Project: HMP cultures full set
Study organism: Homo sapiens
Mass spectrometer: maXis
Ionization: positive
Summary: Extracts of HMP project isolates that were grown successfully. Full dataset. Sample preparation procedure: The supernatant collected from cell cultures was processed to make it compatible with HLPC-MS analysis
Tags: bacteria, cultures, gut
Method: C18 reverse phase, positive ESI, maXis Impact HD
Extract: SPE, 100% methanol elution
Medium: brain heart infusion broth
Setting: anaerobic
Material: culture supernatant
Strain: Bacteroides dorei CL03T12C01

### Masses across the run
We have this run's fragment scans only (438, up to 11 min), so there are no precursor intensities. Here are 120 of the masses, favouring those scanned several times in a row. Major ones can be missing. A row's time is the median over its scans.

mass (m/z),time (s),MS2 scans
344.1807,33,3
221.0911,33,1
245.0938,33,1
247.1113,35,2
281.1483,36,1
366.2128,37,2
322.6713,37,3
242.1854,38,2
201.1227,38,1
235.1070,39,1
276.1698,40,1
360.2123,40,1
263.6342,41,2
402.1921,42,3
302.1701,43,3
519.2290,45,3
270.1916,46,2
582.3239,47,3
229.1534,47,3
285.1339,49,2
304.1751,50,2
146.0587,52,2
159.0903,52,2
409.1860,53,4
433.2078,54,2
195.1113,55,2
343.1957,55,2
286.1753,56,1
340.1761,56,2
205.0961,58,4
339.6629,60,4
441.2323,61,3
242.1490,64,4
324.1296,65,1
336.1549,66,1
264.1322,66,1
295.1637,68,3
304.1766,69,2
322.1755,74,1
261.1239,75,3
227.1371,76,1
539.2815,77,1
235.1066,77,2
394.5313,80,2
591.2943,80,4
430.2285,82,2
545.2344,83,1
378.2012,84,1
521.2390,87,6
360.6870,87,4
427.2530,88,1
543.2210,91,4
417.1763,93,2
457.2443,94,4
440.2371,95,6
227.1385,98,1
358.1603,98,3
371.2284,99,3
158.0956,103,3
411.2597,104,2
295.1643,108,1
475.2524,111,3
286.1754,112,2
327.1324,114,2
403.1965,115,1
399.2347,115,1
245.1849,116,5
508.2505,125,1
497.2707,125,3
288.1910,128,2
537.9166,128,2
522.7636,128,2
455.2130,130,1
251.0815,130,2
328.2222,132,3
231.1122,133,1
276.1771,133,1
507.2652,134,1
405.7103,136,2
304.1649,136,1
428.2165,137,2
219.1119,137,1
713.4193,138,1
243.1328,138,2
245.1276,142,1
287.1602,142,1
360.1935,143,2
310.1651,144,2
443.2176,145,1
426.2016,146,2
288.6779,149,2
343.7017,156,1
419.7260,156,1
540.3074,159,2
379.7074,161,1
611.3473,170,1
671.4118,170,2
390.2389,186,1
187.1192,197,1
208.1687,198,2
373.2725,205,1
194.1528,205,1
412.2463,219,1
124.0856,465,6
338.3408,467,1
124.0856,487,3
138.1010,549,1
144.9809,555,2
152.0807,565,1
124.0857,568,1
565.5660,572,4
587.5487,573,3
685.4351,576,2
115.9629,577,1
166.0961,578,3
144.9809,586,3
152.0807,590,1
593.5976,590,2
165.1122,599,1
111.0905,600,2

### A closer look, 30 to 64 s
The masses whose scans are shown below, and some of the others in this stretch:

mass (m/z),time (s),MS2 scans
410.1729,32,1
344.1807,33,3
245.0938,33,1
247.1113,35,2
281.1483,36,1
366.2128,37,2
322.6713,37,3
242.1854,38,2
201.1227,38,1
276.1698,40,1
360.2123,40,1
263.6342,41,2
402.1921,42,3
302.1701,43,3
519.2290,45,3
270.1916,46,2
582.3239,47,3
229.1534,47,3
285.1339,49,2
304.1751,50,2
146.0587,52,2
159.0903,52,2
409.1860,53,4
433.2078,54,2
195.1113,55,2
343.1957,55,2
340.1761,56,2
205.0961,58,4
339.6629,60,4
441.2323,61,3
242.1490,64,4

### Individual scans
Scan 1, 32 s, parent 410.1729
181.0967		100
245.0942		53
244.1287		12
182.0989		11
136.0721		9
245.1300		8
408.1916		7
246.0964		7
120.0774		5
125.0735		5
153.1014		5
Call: Likely formula C19H27N3O5S ([M+H]+, ion C19H28N3O5S+).
Assigned peaks:
  m/z 245.1300 C11H21N2O2S+ loss of C8H7NO3
  m/z 244.1287 C10H18N3O4+ loss of C9H10OS
  m/z 181.0967 C9H13N2O2+
  m/z 153.1014 C8H13N2O+
  m/z 136.0721 C3H10N3O3+
Possible structures for C19H27N3O5S [M+H]+ (probability):
  CS(=O)CCC(NC(=O)C1CCCN1)C(=O)NC(Cc1ccccc1)C(=O)O (in silico) 0.15
  CS(=O)CCC(N)C(=O)N1CCCC1C(=O)NC(Cc1ccccc1)C(=O)O (in silico) 0.05
  none of these 0.80

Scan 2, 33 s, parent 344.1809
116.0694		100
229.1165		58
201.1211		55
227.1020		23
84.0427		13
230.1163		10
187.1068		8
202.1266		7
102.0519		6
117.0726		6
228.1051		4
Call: [M+H]+ of C15H25N3O6; a weak lead is Val-Glu-Pro, CC(C)C(N)C(=O)NC(CCC(=O)O)C(=O)N1CCCC1C(=O)O or something close to it.
Assigned peaks:
  m/z 230.1163 C14H16NO2+
  m/z 229.1165 C10H17N2O4+ loss of C5H9NO2
  m/z 227.1020 C10H15N2O4+ loss of C5H11NO2
  m/z 187.1068 C8H15N2O3+ loss of C7H11NO3
  m/z 116.0694 C5H10NO2+

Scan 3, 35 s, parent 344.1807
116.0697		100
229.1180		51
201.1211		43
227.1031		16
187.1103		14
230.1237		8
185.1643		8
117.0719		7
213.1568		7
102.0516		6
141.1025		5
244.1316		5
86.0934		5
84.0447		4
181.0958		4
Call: [M+H]+ of C15H25N3O6; a weak lead is Val-Glu-Pro, CC(C)C(N)C(=O)NC(CCC(=O)O)C(=O)N1CCCC1C(=O)O or something close to it.
Assigned peaks:
  m/z 229.1180 C10H17N2O4+ loss of C5H9NO2
  m/z 227.1031 C10H15N2O4+ loss of C5H11NO2
  m/z 187.1103 C13H15O+
  m/z 185.1643 C10H21N2O+ loss of C5H5NO5
  m/z 181.0958 C9H13N2O2+ loss of C6H13NO4
  m/z 141.1025 C7H13N2O+
  m/z 116.0697 C5H10NO2+
  m/z 84.0447 C4H6NO+

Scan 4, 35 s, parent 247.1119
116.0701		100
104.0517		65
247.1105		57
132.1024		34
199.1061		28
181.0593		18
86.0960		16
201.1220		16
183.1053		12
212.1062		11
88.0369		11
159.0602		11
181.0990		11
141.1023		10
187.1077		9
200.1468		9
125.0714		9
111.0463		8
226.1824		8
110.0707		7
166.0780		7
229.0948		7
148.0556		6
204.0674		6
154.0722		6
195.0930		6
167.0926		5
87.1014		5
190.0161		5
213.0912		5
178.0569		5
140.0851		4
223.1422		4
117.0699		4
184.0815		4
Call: Likely Methionylproline, CSCCC(N)C(=O)N1CCCC1C(=O)O or a close isomer (C10H18N2O3S, [M+H]+).
Assigned peaks:
  m/z 247.1105 C10H19N2O3S+ precursor
  m/z 204.0674 C8H14NO3S+ loss of C2H5N
  m/z 201.1220 C9H17N2O3+ loss of CH2S
  m/z 199.1061 C9H15N2O3+ loss of CH4S
  m/z 187.1077 C8H15N2O3+ loss of C2H4S
  m/z 181.0990 C6H17N2O2S+ loss of C4H2O
  m/z 141.1023 C7H13N2O+ loss of C3H6O2S
  m/z 132.1024 C6H14NO2+ loss of C4H5NOS
  m/z 125.0714 C6H9N2O+ loss of C4H10O2S
  m/z 117.0699 C9H9+
  m/z 116.0701 C5H10NO2+ loss of C5H9NOS
  m/z 104.0517 C4H10NS+ loss of C6H9NO3
  m/z 86.0960 C5H12N+ loss of C5H7NO3S

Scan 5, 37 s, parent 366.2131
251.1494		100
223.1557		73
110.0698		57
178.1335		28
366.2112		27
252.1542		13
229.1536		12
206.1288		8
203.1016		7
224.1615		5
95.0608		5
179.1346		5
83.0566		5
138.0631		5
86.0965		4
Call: [M+H]+ of C17H27N5O4; a weak lead is CC(C)CC(N)C(=O)NC(Cc1cnc[nH]1)C(=O)N1CCCC1C(=O)O or something close to it.
Assigned peaks:
  m/z 366.2112 C17H28N5O4+ precursor
  m/z 251.1494 C12H19N4O2+ loss of C5H9NO2
  m/z 229.1536 C11H21N2O3+ loss of C6H7N3O
  m/z 223.1557 C11H19N4O+ loss of C6H9NO3
  m/z 206.1288 C11H16N3O+ loss of C6H12N2O3
  m/z 203.1016 C8H15N2O4+ loss of C9H13N3
  m/z 178.1335 C10H16N3+ loss of C7H12N2O4
  m/z 110.0698 C5H8N3+
  m/z 95.0608 C5H7N2+
  m/z 86.0965 C5H12N+
Possible structures for C17H27N5O4 [M+H]+ (probability):
  CC(C)CC(N)C(=O)NC(Cc1cnc[nH]1)C(=O)N1CCCC1C(=O)O 0.39
  CCC(C)C(N)C(=O)NC(Cc1cnc[nH]1)C(=O)N1CCCC1C(=O)O 0.17
  none of these 0.44

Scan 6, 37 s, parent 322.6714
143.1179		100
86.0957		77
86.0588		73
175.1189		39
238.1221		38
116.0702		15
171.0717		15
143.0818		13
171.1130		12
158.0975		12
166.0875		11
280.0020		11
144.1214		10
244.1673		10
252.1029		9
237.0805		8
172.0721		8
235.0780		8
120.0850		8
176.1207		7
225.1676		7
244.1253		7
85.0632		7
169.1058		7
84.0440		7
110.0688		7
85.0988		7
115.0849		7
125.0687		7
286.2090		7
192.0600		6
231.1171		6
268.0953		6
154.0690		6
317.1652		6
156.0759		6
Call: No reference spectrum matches. No formula scored well. Small ions: 116.0702 C5H10NO2+, 86.0957 C5H12N+, 86.0588 C4H8NO+, 84.0440 C4H6NO+.

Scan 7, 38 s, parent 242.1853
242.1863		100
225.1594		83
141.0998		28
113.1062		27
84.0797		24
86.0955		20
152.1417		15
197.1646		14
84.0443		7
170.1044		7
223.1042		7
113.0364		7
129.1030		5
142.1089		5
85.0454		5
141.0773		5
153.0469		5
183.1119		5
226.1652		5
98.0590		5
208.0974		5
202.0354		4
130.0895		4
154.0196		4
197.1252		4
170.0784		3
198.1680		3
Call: Likely formula C12H23N3O2 ([M+H]+, ion C12H24N3O2+).
Assigned peaks:
  m/z 242.1863 C12H24N3O2+ precursor
  m/z 225.1594 C12H21N2O2+ loss of NH3
  m/z 197.1646 C11H21N2O+ loss of CH3NO
  m/z 183.1119 C9H15N2O2+ loss of C3H9N
  m/z 152.1417 C10H18N+ loss of C2H6N2O2
  m/z 129.1030 C6H13N2O+ loss of C6H11NO
  m/z 113.1062 C6H13N2+ loss of C6H11NO2
  m/z 98.0590 C5H8NO+ loss of C7H16N2O
  m/z 86.0955 C5H12N+ loss of C7H12N2O2
  m/z 84.0797 C5H10N+ loss of C7H14N2O2
  m/z 84.0443 C4H6NO+ loss of C8H18N2O
Possible structures for C12H23N3O2 [M+H]+ (probability):
  3-(4-aminobutyl)-6-(2-methylpropyl)piperazine-2,5-dione, CC(C)CC1NC(=O)C(CCCCN)NC1=O 0.40
  3-(4-aminobutyl)-6-[(2S)-butan-2-yl]piperazine-2,5-dione, CCC(C)C1NC(=O)C(CCCCN)NC1=O (in silico) 0.10
  none of these 0.50

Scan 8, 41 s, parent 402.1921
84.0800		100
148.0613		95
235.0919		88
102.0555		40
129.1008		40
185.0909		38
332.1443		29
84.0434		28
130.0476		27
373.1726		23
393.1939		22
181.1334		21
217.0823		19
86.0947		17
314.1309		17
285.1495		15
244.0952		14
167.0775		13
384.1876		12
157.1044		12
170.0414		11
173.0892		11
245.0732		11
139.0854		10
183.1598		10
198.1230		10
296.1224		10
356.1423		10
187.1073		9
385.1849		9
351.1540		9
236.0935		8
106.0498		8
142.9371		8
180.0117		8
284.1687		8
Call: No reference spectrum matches. No formula scored well. Small ions: 106.0498 C3H8NO3+, 102.0555 C4H8NO2+, 84.0800 C5H10N+.

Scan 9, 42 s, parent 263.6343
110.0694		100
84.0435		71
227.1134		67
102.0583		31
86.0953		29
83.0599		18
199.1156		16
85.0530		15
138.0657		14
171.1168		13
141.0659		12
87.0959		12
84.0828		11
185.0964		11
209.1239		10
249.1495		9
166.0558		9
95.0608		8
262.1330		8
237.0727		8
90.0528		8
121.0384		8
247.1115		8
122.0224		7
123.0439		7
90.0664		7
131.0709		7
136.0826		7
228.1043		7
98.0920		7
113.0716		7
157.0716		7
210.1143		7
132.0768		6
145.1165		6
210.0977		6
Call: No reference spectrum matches. No formula scored well.

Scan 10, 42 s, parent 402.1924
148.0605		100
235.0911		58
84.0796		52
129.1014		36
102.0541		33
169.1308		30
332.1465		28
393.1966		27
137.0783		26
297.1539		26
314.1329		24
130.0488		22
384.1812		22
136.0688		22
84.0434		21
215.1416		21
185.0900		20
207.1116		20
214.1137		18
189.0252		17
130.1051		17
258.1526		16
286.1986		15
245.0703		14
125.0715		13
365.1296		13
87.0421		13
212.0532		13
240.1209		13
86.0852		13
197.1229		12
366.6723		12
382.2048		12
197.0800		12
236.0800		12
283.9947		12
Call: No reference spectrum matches. No formula scored well. Losses from the precursor: H2O to 384.1812. Small ions: 125.0715 C6H9N2O+, 102.0541 C4H8NO2+, 84.0796 C5H10N+.

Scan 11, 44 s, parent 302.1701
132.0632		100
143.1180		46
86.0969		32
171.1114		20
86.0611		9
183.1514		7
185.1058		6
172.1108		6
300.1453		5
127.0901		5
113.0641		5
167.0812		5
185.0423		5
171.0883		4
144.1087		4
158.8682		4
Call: Likely formula C13H23N3O5 ([M+H]+, ion C13H24N3O5+). Some main peaks are unassigned, so the spectrum may be mixed.

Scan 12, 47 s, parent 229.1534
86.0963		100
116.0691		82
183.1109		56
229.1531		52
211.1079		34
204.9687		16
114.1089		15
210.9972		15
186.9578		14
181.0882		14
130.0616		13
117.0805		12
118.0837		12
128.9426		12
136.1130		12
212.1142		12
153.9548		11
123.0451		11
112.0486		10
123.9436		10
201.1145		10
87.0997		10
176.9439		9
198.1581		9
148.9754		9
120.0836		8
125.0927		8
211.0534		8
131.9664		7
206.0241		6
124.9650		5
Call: Likely formula C11H20N2O3 ([M+H]+, ion C11H21N2O3+). A better scan would help confirm this.
Assigned peaks:
  m/z 229.1531 C11H21N2O3+ precursor
  m/z 183.1109 C9H15N2O2+ loss of C2H6O
  m/z 116.0691 C5H10NO2+ loss of C6H11NO
  m/z 86.0963 C5H12N+ loss of C6H9NO3
Possible structures for C11H20N2O3 [M+H]+ (probability):
  Leucylproline, CC(C)CC(N)C(=O)N1CCCC1C(=O)O 0.12
  H-Ile-Pro-OH, CCC(C)C(N)C(=O)N1CCCC1C(=O)O 0.11
  none of these 0.77

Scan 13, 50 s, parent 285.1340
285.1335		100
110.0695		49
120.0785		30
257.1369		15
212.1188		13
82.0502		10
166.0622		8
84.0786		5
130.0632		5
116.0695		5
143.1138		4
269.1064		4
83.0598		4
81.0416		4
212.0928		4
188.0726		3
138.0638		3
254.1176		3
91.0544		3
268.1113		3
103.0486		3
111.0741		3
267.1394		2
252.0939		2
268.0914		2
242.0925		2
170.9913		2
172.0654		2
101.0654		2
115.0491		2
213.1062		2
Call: Tentative composition C15H17N4O2+. A better scan would help confirm this.

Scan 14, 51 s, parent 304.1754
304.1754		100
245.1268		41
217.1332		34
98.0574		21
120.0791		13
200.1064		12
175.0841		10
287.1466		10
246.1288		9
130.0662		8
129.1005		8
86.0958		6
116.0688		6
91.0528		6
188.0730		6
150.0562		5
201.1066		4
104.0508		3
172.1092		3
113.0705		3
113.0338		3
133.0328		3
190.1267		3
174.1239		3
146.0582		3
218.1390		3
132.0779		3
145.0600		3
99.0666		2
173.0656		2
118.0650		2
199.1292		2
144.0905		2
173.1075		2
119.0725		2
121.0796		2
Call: Likely N=C(N)NCCCC1NC(=O)C(Cc2ccccc2)NC1=O or a close isomer (C15H21N5O2, [M+H]+). Class: Carboxylic acids and derivatives.
Assigned peaks:
  m/z 304.1754 C15H22N5O2+ precursor
  m/z 245.1268 C14H17N2O2+ loss of CH5N3
  m/z 217.1332 C13H17N2O+ loss of C2H5N3O
  m/z 200.1064 C13H14NO+ loss of C2H8N4O
  m/z 175.0841 C8H9N5+•
  m/z 174.1239 C7H16N3O2+ loss of C8H6N2
  m/z 173.1075 C11H13N2+ loss of C4H9N3O2
  m/z 118.0650 C8H8N+ loss of C7H14N4O2
  m/z 113.0705 C5H9N2O+ loss of C10H13N3O
  m/z 113.0338 C4H5N2O2+ loss of C11H17N3
  m/z 91.0528 C7H7+
  m/z 86.0958 C5H12N+

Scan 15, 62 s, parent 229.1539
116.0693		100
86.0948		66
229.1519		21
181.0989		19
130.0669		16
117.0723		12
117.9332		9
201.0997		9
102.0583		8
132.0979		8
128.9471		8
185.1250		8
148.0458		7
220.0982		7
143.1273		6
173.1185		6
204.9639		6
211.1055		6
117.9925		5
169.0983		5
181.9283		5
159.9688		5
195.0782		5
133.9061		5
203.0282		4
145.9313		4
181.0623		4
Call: Likely formula C11H20N2O3 ([M+H]+, ion C11H21N2O3+).

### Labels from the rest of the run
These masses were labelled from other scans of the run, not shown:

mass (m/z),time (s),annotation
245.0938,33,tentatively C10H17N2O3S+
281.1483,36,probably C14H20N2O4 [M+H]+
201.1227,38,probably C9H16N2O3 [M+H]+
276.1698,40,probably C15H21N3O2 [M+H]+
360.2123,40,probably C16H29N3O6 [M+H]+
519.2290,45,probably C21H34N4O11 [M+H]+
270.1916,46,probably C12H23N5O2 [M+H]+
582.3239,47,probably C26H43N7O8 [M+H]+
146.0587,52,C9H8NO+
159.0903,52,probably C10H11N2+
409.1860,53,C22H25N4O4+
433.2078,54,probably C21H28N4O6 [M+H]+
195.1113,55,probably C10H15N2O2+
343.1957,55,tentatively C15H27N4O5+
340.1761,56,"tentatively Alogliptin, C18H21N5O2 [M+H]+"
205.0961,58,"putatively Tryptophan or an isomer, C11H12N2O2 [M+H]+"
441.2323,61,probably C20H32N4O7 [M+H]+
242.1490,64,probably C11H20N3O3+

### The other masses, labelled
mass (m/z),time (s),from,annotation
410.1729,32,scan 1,probably C19H27N3O5S [M+H]+
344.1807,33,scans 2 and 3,"tentatively Val-Glu-Pro or an isomer, C15H25N3O6 [M+H]+"
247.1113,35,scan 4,"likely Methionylproline or an isomer, C10H18N2O3S [M+H]+"
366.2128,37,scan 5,"tentatively CC(C)CC(N)C(=O)NC(Cc1cnc[nH]1)C(=O)N1CCCC1C(=O)O or an isomer, C17H27N5O4 [M+H]+"
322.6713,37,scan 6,unassigned
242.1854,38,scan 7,probably C12H23N3O2 [M+H]+
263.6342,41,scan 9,unassigned
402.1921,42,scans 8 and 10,unassigned
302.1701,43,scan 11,probably C13H23N3O5 [M+H]+ (the spectrum may be mixed)
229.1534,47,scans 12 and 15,probably C11H20N2O3 [M+H]+
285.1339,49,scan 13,tentatively C15H17N4O2+
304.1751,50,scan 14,"likely N=C(N)NCCCC1NC(=O)C(Cc2ccccc2)NC1=O or an isomer, C15H21N5O2 [M+H]+"
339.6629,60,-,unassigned